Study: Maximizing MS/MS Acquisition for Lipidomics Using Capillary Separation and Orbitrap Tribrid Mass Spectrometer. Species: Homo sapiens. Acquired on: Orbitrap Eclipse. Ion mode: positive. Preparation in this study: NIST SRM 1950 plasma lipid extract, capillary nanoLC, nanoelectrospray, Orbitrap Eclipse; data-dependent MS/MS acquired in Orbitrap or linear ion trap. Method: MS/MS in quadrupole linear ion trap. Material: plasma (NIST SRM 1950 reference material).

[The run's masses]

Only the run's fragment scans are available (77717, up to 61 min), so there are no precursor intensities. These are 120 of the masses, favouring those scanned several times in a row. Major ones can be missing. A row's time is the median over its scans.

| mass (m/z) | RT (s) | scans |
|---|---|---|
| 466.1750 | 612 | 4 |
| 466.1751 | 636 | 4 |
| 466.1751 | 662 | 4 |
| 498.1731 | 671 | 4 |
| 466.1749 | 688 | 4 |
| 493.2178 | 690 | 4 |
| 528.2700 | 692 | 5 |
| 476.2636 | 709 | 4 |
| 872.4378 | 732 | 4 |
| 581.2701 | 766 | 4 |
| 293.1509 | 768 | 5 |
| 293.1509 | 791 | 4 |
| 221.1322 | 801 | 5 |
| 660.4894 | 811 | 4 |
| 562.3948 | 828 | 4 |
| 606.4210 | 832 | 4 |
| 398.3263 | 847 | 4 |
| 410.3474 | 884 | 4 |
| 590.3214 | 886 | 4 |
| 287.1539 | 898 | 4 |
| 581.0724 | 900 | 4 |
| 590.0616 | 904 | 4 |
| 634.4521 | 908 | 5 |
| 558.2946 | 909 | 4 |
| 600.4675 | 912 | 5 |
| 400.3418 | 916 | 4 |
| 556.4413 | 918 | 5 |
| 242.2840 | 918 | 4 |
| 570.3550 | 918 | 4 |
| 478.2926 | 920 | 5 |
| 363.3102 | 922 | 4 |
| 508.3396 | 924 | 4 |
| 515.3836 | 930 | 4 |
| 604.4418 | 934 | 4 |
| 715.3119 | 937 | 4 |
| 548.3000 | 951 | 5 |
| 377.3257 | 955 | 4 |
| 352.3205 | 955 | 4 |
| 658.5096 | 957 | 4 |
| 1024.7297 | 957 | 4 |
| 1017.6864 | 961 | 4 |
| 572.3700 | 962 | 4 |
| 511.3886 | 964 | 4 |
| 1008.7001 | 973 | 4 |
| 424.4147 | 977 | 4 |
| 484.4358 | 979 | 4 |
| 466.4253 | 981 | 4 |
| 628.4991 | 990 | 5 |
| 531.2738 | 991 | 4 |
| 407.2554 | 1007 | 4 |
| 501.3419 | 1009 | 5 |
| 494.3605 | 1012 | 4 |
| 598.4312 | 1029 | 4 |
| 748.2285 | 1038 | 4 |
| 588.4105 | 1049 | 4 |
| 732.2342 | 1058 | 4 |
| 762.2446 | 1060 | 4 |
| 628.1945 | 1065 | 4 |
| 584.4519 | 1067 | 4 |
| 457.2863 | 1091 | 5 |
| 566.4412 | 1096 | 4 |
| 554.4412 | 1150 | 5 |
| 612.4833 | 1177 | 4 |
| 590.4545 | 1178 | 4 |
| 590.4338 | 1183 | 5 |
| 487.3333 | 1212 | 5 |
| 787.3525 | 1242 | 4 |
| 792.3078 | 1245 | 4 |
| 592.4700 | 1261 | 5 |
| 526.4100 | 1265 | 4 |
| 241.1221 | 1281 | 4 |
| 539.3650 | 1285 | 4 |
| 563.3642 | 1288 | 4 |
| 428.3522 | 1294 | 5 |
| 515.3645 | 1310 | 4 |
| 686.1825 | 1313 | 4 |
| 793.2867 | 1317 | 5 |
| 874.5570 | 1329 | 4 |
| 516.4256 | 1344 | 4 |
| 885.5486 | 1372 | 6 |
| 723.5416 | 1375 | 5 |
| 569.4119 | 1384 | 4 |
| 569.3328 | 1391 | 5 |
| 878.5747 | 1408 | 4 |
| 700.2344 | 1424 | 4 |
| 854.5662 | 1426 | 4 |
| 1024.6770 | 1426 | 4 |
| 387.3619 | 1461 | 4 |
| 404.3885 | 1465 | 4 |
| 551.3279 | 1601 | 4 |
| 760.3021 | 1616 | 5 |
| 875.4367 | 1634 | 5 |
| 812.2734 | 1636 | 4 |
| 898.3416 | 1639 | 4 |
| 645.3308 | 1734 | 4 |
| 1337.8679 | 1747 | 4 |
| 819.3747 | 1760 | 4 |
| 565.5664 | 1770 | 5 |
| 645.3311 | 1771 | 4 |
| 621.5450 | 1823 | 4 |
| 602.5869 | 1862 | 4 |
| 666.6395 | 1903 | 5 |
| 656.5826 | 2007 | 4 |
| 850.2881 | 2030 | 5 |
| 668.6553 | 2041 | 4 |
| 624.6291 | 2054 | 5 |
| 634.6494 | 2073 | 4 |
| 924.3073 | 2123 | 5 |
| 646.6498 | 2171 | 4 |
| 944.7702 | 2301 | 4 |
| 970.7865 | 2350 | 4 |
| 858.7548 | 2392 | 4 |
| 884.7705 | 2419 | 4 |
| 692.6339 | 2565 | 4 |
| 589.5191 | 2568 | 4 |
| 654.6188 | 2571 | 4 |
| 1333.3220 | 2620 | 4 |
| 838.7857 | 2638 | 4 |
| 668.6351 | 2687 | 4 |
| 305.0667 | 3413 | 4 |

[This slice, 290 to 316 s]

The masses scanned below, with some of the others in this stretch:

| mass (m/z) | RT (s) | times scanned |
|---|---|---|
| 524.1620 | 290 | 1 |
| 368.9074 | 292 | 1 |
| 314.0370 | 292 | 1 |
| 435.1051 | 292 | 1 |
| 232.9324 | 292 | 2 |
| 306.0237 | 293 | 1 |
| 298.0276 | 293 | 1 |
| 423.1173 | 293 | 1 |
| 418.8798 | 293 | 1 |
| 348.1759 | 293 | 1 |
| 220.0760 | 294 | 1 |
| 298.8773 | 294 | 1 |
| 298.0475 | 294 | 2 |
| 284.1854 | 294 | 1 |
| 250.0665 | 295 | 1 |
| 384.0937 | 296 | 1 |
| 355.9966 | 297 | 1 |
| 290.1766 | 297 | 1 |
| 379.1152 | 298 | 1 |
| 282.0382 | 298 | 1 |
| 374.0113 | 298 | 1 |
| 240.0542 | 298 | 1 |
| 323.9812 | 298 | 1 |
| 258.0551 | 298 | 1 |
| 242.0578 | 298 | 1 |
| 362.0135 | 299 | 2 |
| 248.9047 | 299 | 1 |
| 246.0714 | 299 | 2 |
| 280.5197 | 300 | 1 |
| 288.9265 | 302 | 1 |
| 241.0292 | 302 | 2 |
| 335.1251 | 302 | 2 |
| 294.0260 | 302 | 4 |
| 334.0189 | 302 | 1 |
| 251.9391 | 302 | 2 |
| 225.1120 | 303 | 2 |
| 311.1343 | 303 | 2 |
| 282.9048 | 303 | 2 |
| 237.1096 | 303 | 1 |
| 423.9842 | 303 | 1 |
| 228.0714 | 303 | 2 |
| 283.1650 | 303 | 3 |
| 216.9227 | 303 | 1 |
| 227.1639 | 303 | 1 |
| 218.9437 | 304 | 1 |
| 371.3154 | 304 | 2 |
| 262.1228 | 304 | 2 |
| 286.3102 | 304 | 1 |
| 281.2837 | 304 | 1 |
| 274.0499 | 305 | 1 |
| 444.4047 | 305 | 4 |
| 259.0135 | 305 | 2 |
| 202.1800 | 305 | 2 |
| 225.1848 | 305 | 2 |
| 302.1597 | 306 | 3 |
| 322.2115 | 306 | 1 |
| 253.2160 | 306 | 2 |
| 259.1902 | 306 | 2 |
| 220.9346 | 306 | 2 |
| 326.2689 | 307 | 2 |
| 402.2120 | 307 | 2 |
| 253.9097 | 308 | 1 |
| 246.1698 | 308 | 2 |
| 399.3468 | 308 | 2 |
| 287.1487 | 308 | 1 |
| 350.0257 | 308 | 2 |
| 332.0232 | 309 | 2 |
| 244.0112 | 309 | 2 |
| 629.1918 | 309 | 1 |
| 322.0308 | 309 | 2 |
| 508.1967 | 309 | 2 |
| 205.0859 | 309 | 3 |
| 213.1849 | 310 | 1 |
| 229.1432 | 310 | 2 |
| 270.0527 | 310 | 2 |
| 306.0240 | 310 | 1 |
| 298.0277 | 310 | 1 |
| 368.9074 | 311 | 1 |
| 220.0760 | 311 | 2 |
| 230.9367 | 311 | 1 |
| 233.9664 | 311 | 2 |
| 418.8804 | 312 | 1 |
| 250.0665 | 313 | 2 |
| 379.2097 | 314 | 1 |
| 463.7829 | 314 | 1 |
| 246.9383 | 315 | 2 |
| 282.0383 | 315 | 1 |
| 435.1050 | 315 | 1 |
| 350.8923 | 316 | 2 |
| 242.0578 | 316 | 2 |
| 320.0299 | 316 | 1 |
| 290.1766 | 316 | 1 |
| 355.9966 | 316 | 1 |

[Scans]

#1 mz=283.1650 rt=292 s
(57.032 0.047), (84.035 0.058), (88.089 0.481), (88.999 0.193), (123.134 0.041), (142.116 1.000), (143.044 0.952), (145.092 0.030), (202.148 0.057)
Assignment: Ion formula probably C14H23N2O4+. A better scan would help confirm this.

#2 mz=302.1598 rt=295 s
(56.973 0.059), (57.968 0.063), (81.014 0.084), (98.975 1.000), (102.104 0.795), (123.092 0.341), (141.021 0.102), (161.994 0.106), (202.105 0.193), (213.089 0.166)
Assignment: Ion formula C14H24NO6+; adduct and structure open. A better scan would help confirm this.

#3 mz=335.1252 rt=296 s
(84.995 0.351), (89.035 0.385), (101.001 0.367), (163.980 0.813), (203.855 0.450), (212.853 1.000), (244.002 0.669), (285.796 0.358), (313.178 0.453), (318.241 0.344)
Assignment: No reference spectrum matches. No formula scored well.

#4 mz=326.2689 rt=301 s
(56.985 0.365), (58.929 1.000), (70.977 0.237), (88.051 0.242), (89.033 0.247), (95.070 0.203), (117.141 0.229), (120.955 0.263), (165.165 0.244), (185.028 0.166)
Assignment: Ion formula probably C19H36NO3+. Much of the strong signal is not assigned to this ion.

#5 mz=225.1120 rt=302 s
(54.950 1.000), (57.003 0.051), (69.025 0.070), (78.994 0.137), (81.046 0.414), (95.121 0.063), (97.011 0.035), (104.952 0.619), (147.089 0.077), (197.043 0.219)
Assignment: Ion formula C12H17O4+; adduct and structure open. A better scan would help confirm this. Much of the strong signal is not assigned to this ion.

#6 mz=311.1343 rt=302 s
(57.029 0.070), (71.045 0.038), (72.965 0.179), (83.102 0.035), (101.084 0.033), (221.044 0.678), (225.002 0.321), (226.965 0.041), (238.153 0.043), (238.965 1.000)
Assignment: Reads as siloxane background ion. A better scan would help confirm this.

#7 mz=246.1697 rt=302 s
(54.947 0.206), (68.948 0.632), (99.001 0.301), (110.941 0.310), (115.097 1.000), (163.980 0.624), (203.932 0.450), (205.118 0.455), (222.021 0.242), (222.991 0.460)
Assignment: Ion formula probably C12H24NO4+. A better scan would help confirm this. Much of the strong signal is not assigned to this ion.

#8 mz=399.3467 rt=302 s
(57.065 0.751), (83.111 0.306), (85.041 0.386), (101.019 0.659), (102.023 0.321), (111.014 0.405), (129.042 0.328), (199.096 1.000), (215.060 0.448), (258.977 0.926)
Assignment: Ion formula probably C24H47O4+. Much of the strong signal is not assigned to this ion.

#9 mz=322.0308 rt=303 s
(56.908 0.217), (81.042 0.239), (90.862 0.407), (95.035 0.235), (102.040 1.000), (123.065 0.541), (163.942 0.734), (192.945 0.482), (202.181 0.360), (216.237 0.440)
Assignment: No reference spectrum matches. No formula scored well.

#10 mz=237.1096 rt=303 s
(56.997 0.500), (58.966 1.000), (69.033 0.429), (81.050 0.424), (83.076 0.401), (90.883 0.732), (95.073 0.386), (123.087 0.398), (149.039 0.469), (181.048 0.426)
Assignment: Ion formula probably C11H18NaO4+. Much of the strong signal is not assigned to this ion.

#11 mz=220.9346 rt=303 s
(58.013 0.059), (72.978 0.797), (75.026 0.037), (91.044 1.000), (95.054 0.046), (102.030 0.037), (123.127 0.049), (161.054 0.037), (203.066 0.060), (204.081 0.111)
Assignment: Reads as siloxane background ion. A better scan would help confirm this.

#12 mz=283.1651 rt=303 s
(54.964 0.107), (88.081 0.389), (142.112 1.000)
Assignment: Ion formula probably C14H23N2O4+. A better scan would help confirm this. Much of the strong signal is not assigned to this ion.

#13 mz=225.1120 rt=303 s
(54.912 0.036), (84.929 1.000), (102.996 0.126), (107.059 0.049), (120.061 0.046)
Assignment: Ion formula C12H17O4+; adduct and structure open. A better scan would help confirm this. Much of the strong signal is not assigned to this ion.

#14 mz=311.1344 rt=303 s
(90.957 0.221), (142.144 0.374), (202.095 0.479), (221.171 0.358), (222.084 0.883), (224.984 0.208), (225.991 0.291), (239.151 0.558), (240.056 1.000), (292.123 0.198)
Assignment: Reads as siloxane background ion. A better scan would help confirm this.

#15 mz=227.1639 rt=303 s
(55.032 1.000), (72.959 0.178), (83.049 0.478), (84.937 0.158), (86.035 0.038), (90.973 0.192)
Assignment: Ion formula probably C13H23O3+. The call may need more than this one scan. Much of the strong signal is not assigned to this ion.

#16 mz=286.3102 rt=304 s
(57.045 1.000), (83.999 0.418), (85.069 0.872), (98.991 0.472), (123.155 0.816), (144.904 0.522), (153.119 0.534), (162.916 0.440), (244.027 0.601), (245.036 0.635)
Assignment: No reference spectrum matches. No formula scored well.

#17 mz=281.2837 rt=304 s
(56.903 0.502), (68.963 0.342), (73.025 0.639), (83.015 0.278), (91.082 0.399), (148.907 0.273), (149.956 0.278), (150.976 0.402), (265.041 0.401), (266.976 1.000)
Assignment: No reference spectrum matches. No formula scored well.

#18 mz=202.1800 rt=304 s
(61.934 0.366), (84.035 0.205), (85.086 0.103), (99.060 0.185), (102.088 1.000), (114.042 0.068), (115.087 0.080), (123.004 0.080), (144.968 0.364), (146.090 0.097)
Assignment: Ion formula probably C11H24NO2+.

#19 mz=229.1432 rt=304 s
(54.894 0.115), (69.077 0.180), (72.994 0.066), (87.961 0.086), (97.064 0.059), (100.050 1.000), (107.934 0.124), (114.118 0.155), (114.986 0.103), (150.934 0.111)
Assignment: Ion formula probably C12H21O4+. Another ion of the same compound would help confirm this. Much of the strong signal is not assigned to this ion.

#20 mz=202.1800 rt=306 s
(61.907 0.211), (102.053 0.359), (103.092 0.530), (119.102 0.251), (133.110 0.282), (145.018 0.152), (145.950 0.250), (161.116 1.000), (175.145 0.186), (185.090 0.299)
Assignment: Ion formula probably C11H24NO2+. Much of the strong signal is not assigned to this ion.

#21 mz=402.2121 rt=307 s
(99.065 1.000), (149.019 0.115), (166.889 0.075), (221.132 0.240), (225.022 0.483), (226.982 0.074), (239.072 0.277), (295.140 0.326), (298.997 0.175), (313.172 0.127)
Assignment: Reads as siloxane background ion. A better scan would help confirm this.

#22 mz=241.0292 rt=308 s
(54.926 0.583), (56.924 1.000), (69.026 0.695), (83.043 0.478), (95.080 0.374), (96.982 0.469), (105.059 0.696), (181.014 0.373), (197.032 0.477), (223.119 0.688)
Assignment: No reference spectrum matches. No formula scored well.

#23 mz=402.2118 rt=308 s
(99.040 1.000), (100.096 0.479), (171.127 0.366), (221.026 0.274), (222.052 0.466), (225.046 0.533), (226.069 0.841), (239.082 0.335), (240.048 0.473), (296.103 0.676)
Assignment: Reads as siloxane background ion. A better scan would help confirm this.

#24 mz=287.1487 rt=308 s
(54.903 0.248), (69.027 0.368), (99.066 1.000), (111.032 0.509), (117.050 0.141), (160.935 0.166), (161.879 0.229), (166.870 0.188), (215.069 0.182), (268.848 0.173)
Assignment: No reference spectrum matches. No formula scored well.

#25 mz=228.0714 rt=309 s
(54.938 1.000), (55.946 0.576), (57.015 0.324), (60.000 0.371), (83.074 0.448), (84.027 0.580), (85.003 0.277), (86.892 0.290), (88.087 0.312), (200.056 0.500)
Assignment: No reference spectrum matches. No formula scored well.

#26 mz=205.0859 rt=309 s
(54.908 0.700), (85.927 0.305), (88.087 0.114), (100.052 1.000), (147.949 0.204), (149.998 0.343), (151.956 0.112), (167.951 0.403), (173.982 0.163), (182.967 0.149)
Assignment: Ion formula probably C12H13O3+. Much of the strong signal is not assigned to this ion.

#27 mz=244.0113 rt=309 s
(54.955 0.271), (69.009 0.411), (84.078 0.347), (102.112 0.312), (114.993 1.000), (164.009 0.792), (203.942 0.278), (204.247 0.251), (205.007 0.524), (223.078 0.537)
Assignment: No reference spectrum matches. No formula scored well.

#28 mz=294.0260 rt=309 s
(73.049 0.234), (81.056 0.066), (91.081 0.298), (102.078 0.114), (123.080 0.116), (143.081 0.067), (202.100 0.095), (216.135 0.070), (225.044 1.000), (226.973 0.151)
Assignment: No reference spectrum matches. No formula scored well.

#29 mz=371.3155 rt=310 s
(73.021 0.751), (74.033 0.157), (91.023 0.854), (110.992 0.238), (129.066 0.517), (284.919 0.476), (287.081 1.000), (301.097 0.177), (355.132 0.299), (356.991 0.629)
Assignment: Ion formula probably C22H43O4+. Much of the strong signal is not assigned to this ion.

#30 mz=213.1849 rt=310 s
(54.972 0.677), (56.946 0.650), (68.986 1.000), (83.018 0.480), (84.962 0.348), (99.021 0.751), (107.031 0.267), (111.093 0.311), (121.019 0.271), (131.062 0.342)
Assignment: Ion formula probably C13H25O2+. Much of the strong signal is not assigned to this ion.

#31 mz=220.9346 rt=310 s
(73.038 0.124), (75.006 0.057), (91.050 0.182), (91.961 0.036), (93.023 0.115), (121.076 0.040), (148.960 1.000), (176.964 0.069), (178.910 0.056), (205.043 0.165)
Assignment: Reads as siloxane background ion. A better scan would help confirm this.

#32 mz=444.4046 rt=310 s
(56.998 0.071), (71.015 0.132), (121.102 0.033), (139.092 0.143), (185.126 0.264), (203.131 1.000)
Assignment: Ion formula probably C26H54NO4+.

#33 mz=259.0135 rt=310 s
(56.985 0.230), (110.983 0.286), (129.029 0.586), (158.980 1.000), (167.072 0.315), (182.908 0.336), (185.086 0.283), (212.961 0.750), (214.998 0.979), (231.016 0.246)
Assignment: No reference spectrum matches. No formula scored well.

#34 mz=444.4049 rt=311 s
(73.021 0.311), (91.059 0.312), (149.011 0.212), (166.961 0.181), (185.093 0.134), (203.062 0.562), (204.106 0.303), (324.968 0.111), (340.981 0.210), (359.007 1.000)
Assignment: Ion formula probably C26H54NO4+. Much of the strong signal is not assigned to this ion.

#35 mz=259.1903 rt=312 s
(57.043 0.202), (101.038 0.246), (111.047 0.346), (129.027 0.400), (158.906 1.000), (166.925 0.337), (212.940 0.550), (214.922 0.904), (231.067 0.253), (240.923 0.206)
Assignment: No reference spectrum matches. No formula scored well.

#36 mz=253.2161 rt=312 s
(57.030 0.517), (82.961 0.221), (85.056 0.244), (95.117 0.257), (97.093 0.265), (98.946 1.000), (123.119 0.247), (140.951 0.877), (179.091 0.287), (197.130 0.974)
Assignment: Ion formula probably C16H29O2+. Much of the strong signal is not assigned to this ion.

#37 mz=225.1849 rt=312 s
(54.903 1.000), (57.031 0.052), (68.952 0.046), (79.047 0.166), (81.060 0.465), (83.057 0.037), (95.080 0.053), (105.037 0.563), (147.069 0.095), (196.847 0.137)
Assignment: Ion formula probably C14H25O2+. Much of the strong signal is not assigned to this ion.

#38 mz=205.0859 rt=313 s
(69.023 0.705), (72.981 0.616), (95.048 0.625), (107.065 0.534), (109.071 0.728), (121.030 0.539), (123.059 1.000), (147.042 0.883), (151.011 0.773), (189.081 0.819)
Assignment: Ion formula probably C12H13O3+. Much of the strong signal is not assigned to this ion.

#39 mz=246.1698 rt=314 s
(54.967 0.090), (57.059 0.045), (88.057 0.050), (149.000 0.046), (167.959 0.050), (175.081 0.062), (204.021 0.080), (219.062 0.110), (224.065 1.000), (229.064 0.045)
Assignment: Ion formula probably C12H24NO4+. Much of the strong signal is not assigned to this ion.

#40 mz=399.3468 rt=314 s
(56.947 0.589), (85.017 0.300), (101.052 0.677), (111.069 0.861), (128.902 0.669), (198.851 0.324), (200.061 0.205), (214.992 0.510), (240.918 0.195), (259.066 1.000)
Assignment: Ion formula probably C24H47O4+. A better scan would help confirm this. Much of the strong signal is not assigned to this ion.

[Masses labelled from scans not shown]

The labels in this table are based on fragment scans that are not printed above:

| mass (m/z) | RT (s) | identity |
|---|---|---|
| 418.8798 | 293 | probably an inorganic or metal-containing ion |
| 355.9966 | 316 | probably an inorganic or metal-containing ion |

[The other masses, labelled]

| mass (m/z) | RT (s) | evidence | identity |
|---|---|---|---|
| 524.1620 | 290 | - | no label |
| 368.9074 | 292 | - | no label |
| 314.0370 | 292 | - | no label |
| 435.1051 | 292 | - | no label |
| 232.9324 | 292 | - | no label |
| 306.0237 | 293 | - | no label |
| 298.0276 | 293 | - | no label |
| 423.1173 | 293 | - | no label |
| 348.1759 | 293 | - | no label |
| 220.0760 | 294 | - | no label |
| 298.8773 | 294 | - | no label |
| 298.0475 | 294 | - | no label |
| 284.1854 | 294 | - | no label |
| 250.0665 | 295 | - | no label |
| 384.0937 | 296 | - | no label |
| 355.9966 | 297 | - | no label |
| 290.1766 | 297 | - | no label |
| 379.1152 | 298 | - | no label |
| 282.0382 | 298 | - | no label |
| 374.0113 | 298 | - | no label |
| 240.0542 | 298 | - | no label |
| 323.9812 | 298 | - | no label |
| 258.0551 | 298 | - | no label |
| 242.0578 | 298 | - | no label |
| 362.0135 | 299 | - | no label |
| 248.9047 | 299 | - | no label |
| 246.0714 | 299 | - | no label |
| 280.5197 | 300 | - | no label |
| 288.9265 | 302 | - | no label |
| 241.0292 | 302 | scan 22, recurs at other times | no label (perhaps background, or a peak's tail) |
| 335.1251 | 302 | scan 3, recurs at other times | no label (perhaps background, or a peak's tail) |
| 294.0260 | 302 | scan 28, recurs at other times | no label (perhaps background, or a peak's tail) |
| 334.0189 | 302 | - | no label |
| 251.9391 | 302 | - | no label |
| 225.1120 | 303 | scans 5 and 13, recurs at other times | probably C12H17O4+ (the spectrum may be mixed) (perhaps background, or a peak's tail) |
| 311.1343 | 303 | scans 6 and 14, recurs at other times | probably a siloxane background ion (perhaps background, or a peak's tail) |
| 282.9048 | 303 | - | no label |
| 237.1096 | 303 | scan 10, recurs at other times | tentatively C11H18NaO4+ (the spectrum may be mixed) (perhaps background, or a peak's tail) |
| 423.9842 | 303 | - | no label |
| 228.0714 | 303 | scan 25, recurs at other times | no label (perhaps background, or a peak's tail) |
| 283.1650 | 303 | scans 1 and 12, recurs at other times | tentatively C14H23N2O4+ (perhaps background, or a peak's tail) |
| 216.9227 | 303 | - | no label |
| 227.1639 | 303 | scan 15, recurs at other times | tentatively C13H23O3+ (the spectrum may be mixed) (perhaps background, or a peak's tail) |
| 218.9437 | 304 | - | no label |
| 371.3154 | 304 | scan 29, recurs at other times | tentatively C22H43O4+ (the spectrum may be mixed) (perhaps background, or a peak's tail) |
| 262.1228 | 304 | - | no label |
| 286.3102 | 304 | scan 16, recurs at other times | no label (perhaps background, or a peak's tail) |
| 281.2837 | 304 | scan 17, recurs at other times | no label (perhaps background, or a peak's tail) |
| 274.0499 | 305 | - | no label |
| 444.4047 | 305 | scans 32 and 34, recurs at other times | tentatively C26H54NO4+ (perhaps background, or a peak's tail) |
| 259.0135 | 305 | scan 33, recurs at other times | no label (perhaps background, or a peak's tail) |
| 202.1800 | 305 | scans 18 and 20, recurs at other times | tentatively C11H24NO2+ (perhaps background, or a peak's tail) |
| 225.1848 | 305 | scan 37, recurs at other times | tentatively C14H25O2+ (the spectrum may be mixed) (perhaps background, or a peak's tail) |
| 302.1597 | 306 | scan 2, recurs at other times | probably C14H24NO6+ (perhaps background, or a peak's tail) |
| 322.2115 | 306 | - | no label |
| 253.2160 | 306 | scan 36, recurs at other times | tentatively C16H29O2+ (the spectrum may be mixed) (perhaps background, or a peak's tail) |
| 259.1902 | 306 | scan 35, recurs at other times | no label (perhaps background, or a peak's tail) |
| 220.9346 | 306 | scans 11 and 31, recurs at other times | probably a siloxane background ion (perhaps background, or a peak's tail) |
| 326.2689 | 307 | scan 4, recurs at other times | tentatively C19H36NO3+ (the spectrum may be mixed) (perhaps background, or a peak's tail) |
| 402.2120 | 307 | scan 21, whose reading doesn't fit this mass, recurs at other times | no label (perhaps background, or a peak's tail) |
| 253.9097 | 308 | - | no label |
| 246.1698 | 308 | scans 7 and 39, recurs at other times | tentatively C12H24NO4+ (the spectrum may be mixed) (perhaps background, or a peak's tail) |
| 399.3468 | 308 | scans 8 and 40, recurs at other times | tentatively C24H47O4+ (the spectrum may be mixed) (perhaps background, or a peak's tail) |
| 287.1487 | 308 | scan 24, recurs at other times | no label (perhaps background, or a peak's tail) |
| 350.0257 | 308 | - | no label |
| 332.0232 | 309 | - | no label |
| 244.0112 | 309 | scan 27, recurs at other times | no label (perhaps background, or a peak's tail) |
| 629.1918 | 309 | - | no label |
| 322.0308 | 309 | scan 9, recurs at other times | no label (perhaps background, or a peak's tail) |
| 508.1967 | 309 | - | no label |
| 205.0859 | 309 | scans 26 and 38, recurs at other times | tentatively C12H13O3+ (the spectrum may be mixed) (perhaps background, or a peak's tail) |
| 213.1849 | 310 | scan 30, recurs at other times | tentatively C13H25O2+ (the spectrum may be mixed) (perhaps background, or a peak's tail) |
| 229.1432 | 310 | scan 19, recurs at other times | tentatively C12H21O4+ (the spectrum may be mixed) (perhaps background, or a peak's tail) |
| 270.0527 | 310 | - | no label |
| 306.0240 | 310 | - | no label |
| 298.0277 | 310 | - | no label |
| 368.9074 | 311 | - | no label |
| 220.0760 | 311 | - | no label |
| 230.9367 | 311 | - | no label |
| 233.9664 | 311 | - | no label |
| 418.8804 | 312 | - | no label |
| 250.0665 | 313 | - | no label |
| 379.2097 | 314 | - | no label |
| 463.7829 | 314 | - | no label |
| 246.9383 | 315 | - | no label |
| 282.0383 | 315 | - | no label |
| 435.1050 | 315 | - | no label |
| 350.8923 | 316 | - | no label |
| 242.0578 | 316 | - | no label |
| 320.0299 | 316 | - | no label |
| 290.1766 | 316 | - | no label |